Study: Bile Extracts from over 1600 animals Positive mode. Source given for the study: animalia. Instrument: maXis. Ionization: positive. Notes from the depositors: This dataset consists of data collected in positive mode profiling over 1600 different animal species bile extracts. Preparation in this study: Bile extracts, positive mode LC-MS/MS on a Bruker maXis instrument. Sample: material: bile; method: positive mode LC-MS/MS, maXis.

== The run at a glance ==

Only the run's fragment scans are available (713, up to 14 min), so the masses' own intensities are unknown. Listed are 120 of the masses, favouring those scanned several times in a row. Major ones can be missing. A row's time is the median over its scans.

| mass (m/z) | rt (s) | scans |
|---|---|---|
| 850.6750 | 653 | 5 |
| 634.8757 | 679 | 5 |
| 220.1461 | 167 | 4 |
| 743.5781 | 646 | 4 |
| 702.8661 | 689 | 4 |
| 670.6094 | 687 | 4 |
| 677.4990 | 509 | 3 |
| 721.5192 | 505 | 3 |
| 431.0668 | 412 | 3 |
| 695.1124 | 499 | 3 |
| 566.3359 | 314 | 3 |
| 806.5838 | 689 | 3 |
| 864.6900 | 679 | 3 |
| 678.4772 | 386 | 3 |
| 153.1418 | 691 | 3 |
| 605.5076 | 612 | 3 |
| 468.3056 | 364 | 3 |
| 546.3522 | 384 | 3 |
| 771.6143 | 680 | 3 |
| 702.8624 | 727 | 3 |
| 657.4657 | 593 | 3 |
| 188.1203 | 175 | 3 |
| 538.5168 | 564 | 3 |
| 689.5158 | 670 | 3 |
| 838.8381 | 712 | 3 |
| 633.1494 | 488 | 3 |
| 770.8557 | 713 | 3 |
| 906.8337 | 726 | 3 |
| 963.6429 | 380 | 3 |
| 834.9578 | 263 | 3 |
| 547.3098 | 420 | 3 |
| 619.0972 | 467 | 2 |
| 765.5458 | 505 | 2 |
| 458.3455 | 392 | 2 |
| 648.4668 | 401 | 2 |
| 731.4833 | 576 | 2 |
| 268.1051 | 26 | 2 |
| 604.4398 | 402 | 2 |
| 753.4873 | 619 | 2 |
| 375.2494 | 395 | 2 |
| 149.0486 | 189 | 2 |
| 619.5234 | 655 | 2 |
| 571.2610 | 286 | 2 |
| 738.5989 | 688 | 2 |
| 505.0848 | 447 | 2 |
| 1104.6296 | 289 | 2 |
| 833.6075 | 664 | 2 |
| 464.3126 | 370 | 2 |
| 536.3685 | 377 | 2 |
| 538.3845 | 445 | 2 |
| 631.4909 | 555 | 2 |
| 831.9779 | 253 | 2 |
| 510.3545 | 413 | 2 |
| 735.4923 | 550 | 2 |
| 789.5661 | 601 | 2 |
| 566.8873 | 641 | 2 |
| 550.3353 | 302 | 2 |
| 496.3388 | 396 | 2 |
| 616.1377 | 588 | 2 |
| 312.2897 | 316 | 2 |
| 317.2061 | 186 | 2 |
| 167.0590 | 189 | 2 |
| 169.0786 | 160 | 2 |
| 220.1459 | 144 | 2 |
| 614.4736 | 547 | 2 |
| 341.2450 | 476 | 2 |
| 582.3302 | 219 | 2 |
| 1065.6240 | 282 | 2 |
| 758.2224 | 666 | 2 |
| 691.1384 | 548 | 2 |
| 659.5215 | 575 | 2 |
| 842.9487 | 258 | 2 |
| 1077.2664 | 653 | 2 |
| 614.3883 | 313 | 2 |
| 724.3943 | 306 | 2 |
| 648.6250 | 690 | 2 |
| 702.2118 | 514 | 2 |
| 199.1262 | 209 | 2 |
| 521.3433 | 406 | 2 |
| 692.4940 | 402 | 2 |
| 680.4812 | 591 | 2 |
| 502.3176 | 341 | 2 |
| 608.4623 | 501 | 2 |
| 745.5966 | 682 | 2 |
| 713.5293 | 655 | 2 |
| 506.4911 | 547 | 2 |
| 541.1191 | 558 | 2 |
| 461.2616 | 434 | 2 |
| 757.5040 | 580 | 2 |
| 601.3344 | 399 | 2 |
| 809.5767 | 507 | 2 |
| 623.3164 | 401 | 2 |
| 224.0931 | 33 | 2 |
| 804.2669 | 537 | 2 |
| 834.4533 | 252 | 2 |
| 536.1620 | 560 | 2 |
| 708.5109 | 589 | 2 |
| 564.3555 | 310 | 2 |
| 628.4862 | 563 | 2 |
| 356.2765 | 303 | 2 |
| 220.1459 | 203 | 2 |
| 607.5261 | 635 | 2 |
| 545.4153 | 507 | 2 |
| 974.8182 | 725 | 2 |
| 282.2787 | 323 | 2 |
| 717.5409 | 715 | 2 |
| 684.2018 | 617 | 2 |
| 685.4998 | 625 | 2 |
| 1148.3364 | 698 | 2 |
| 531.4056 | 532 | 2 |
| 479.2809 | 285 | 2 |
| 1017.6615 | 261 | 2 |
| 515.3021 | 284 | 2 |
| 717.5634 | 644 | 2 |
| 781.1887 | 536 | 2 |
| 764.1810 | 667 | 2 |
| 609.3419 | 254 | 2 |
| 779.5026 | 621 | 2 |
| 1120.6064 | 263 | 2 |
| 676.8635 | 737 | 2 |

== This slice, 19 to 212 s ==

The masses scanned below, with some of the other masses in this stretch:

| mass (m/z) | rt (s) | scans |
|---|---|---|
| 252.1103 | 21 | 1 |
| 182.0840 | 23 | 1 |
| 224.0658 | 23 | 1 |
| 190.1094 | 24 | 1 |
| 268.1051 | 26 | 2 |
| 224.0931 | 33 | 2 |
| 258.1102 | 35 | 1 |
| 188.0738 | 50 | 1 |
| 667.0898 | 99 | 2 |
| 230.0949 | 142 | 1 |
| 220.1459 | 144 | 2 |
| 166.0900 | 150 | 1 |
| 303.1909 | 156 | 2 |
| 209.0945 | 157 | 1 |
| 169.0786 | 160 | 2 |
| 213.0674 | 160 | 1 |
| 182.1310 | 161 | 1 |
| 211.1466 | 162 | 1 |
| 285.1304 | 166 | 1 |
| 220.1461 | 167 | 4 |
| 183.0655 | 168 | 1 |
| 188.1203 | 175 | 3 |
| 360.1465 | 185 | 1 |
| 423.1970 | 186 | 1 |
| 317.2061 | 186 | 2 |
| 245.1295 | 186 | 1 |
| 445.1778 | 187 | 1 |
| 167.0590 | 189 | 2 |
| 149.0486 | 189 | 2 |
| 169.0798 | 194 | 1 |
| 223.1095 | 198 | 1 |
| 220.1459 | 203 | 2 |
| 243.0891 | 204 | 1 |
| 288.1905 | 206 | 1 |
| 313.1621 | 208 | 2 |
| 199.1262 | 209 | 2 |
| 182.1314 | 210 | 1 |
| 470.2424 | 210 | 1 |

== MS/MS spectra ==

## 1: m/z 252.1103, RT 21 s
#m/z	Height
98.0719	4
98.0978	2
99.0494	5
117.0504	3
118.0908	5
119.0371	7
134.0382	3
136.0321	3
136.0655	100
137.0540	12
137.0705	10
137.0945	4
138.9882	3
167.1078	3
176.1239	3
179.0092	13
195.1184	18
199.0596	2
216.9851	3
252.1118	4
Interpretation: C10H14N5O3+; most likely C10H13N5O3 as [M+H]+. No structure assigned. Some main peaks are unassigned, so the spectrum may be mixed.

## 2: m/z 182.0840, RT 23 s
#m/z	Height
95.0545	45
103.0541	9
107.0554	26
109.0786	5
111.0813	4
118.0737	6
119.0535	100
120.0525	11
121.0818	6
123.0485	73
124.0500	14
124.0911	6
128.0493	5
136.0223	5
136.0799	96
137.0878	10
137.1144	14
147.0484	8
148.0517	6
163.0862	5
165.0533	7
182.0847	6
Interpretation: Mass differences fit CH2O2 to 136.0799. Formula candidates: C6H16NO3S+ 0.51. If right, neutral C6H15NO3S, [M+H]+. If C6H16NO3S+: assigned product ions: 147.0484 C6H11O2S+, 136.0799 C5H14NOS+, 123.0485 C4H11O2S+, 119.0535 C5H11OS+. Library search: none.

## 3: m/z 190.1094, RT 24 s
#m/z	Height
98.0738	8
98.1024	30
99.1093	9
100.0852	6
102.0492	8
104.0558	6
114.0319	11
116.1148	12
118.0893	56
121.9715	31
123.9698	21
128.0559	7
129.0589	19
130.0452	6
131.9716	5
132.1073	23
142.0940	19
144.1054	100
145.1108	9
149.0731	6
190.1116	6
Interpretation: Ion formula C8H16NO4+; adduct and structure open. This scan alone may not settle the call. Some main peaks are unassigned, so the spectrum may be mixed.

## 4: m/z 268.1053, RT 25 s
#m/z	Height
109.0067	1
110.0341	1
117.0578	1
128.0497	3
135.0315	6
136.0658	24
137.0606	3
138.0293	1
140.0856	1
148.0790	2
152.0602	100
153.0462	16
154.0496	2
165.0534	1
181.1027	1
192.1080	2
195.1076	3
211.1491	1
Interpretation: Ion formula C10H14N5O4+; adduct and structure open. This scan alone may not settle the call. Some main peaks are unassigned, so the spectrum may be mixed.

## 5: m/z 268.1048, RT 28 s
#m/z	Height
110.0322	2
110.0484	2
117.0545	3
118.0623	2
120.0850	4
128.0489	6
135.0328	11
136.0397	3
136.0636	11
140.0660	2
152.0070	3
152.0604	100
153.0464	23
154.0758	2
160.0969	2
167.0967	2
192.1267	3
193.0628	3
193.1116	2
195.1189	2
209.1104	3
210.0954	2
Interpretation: Ion formula C10H14N5O4+; adduct and structure open. This scan alone may not settle the call. Some main peaks are unassigned, so the spectrum may be mixed.

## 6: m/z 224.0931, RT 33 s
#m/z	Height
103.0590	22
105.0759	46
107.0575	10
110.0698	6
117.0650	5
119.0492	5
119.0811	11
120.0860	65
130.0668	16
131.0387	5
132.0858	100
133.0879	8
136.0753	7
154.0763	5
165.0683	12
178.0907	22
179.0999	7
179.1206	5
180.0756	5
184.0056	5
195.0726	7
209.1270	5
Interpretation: Best ion formula, uncertain: C11H14NO4+. This scan alone may not settle the call. Some main peaks are unassigned, so the spectrum may be mixed.

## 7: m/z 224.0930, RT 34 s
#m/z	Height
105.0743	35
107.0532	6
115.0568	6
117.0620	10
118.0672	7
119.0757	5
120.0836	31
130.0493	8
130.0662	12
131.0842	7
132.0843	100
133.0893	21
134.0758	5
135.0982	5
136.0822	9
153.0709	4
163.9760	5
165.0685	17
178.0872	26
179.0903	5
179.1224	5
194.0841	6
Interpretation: Ion formula C11H14NO4+; adduct and structure open. This scan alone may not settle the call. Some main peaks are unassigned, so the spectrum may be mixed.

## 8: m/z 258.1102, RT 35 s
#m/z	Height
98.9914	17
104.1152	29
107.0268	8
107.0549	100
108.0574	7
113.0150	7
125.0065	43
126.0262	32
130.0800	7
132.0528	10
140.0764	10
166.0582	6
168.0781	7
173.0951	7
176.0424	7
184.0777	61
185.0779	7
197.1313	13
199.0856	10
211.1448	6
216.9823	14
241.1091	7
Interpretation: Best ion formula, uncertain: C8H21NO6P+. This scan alone may not settle the call. Some main peaks are unassigned, so the spectrum may be mixed.

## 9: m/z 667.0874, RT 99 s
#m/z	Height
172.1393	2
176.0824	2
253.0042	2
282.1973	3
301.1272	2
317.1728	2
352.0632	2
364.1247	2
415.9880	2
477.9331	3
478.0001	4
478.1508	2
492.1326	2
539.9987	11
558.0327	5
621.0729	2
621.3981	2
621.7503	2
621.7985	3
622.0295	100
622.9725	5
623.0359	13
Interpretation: Mass differences fit C2H7N to 622.0295. No formula scored well. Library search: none.

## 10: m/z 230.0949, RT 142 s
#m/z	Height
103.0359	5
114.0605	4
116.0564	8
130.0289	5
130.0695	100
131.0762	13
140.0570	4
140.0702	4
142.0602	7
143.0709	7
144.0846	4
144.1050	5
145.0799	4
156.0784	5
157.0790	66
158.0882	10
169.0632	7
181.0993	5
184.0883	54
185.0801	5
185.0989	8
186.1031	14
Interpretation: Mass differences fit CH2O2 to 184.0883. Formula candidates: C9H16N3O2S+ 0.68. If right, neutral C9H15N3O2S, [M+H]+. If C9H16N3O2S+: assigned product ions: 184.0883 C8H14N3S+, 157.0790 C7H13N2S+, 156.0784 C6H10N3O2+, 142.0602 C5H8N3O2+, 140.0702 C7H10NO2+, 130.0695 C6H12NS+. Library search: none.

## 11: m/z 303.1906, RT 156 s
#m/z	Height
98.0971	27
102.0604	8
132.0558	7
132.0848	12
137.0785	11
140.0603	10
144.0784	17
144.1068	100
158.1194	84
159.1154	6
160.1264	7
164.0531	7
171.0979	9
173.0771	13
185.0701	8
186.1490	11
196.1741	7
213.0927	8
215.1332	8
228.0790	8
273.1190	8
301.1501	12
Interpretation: By mass alone: 98.0971 C6H12N+. No formula scored well. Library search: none.

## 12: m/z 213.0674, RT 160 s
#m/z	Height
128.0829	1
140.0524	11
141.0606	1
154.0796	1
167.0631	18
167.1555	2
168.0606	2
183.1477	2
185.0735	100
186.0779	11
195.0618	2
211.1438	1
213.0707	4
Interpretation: Best ion formula, uncertain: C12H9N2O2+. This scan alone may not settle the call.

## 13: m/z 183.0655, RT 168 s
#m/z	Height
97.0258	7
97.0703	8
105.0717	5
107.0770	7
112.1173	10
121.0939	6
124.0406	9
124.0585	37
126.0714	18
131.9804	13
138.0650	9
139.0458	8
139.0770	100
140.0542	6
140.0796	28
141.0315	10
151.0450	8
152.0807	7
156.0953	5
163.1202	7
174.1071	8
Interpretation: Best ion formula, uncertain: C9H11O4+. This scan alone may not settle the call.

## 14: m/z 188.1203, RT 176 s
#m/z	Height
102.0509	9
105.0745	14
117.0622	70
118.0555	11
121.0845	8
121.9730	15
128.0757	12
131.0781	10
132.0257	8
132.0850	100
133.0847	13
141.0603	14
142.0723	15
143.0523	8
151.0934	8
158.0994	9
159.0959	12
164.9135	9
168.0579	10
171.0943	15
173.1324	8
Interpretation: Mass differences fit NH3 to 171.0943. No formula scored well. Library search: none.

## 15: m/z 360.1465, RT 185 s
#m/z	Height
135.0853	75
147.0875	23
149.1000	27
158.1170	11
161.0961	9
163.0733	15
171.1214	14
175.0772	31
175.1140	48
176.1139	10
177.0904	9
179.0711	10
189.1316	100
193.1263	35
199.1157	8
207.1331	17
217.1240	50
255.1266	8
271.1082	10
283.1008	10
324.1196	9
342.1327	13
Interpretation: Best ion formula, uncertain: C16H26NO6S+.
Annotated peaks: 342.1327 C16H24NO5S+ loss of H2O | 283.1008 C14H19O4S+ loss of C2H7NO2 | 255.1266 C10H23O5S+ | 199.1157 C11H19OS+ | 193.1263 C9H21O2S+ | 189.1316 C10H21OS+ | 179.0711 C10H11O3+ | 177.0904 C11H13O2+ | 175.1140 C9H19OS+ | 175.0772 C8H15O2S+ | 171.1214 C10H19S+ | 163.0733 C10H11O2+ | 161.0961 C11H13O+ | 158.1170 C8H16NO2+ | 149.1000 C7H17OS+ | 135.0853 C6H15OS+

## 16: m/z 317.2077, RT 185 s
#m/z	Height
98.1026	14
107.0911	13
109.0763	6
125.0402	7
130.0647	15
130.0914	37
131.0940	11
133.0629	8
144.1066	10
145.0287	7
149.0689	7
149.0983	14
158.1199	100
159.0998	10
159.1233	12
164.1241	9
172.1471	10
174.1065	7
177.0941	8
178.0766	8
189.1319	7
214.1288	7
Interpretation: Ion formula C15H29N2O5+; adduct and structure open. This scan alone may not settle the call. Some main peaks are unassigned, so the spectrum may be mixed.

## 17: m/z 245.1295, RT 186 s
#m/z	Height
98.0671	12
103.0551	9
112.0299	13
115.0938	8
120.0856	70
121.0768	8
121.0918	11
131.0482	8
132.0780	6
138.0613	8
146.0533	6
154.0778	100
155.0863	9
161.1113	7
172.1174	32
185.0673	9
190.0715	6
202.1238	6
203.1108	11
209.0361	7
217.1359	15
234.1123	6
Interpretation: C14H17N2O2+; most likely C14H16N2O2 as [M+H]+. No structure assigned.

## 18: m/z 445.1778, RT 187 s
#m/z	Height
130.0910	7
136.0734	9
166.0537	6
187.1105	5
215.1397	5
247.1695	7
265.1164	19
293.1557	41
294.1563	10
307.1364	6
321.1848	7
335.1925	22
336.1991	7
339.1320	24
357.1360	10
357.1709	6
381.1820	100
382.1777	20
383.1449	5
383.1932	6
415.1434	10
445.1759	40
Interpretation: Mass differences fit C6H12O6 to 265.1164. Formula candidates: C23H29N2O5S+ 0.11. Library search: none.

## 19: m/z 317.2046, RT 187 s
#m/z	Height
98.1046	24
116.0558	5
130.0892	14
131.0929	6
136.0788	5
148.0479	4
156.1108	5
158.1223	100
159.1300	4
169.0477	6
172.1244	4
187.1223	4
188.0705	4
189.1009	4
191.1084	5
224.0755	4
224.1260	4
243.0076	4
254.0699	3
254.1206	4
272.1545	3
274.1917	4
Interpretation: Ion formula C15H29N2O5+; adduct and structure open. This scan alone may not settle the call. Some main peaks are unassigned, so the spectrum may be mixed.

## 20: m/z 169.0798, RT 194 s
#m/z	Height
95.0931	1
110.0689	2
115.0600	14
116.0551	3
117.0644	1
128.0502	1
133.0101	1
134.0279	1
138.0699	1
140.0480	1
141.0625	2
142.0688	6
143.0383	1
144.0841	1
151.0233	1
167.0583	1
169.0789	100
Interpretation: Mass differences fit HCN to 142.0688. By mass alone: 117.0644 C4H9N2O2+. No formula scored well. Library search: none.

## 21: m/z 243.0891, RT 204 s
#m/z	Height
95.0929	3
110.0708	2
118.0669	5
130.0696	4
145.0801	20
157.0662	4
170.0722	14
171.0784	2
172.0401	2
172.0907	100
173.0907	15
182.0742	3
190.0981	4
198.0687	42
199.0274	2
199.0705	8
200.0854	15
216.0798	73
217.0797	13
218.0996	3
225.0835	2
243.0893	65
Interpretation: [M+H]+ of C12H10N4O2, probably lumichrome, Cc1cc2nc3[nH]c(=O)[nH]c(=O)c3nc2cc1C. Some main peaks are unassigned, so the spectrum may be mixed.

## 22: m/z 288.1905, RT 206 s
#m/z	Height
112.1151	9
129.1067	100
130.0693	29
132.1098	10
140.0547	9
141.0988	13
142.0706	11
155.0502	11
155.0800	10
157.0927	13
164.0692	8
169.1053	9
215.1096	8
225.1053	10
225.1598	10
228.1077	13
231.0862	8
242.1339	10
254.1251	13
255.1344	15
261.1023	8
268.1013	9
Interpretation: Best ion formula, uncertain: C13H26N3O4+. This scan alone may not settle the call. Some main peaks are unassigned, so the spectrum may be mixed.

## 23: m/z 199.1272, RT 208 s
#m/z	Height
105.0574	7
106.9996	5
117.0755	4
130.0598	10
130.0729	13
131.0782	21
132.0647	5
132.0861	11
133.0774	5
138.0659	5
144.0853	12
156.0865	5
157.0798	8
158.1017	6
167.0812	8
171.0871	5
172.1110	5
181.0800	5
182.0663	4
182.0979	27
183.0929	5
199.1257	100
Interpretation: Mass differences fit C3H6 to 157.0798. No formula scored well. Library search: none.

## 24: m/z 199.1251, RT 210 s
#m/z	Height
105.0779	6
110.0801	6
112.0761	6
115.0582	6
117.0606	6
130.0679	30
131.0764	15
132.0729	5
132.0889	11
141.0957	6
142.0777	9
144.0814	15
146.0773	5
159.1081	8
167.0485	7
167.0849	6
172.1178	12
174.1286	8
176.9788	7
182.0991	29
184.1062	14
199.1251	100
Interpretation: Mass differences fit NH3 to 182.0991. Formula candidates: C10H19N2S+ 0.12. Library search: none.

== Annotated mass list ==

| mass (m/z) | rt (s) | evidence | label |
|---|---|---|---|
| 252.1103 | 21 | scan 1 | probably C10H13N5O3 [M+H]+ (the spectrum may be mixed) |
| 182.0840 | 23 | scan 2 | unlabelled |
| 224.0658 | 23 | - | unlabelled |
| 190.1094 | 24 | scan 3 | probably C8H16NO4+ (the spectrum may be mixed) |
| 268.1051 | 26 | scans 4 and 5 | probably C10H14N5O4+ (the spectrum may be mixed) |
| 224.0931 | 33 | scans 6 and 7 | tentatively C11H14NO4+ (the spectrum may be mixed) |
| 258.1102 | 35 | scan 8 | tentatively C8H21NO6P+ (the spectrum may be mixed) |
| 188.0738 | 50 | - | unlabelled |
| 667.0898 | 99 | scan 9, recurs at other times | unlabelled (perhaps background, or a peak's tail) |
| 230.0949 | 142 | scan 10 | unlabelled |
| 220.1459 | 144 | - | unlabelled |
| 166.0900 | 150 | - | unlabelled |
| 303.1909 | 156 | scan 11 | unlabelled |
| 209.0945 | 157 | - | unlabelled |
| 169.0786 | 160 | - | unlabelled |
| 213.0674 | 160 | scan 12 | tentatively C12H9N2O2+ |
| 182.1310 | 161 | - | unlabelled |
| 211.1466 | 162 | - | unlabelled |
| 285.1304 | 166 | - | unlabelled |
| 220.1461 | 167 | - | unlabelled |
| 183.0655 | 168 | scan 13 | tentatively C9H11O4+ |
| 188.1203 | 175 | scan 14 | unlabelled |
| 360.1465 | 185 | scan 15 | tentatively C16H26NO6S+ |
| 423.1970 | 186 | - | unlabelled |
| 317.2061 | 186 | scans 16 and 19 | probably C15H29N2O5+ (the spectrum may be mixed) |
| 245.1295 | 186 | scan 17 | probably C14H16N2O2 [M+H]+ |
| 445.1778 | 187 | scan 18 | unlabelled |
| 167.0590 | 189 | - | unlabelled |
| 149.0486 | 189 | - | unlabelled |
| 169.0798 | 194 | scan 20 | unlabelled |
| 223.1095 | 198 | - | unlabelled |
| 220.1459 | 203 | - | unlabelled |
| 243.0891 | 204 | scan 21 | likely lumichrome, C12H10N4O2 [M+H]+ (the spectrum may be mixed) |
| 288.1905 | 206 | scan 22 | tentatively C13H26N3O4+ (the spectrum may be mixed) |
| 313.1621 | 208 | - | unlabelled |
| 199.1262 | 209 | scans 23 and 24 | unlabelled |
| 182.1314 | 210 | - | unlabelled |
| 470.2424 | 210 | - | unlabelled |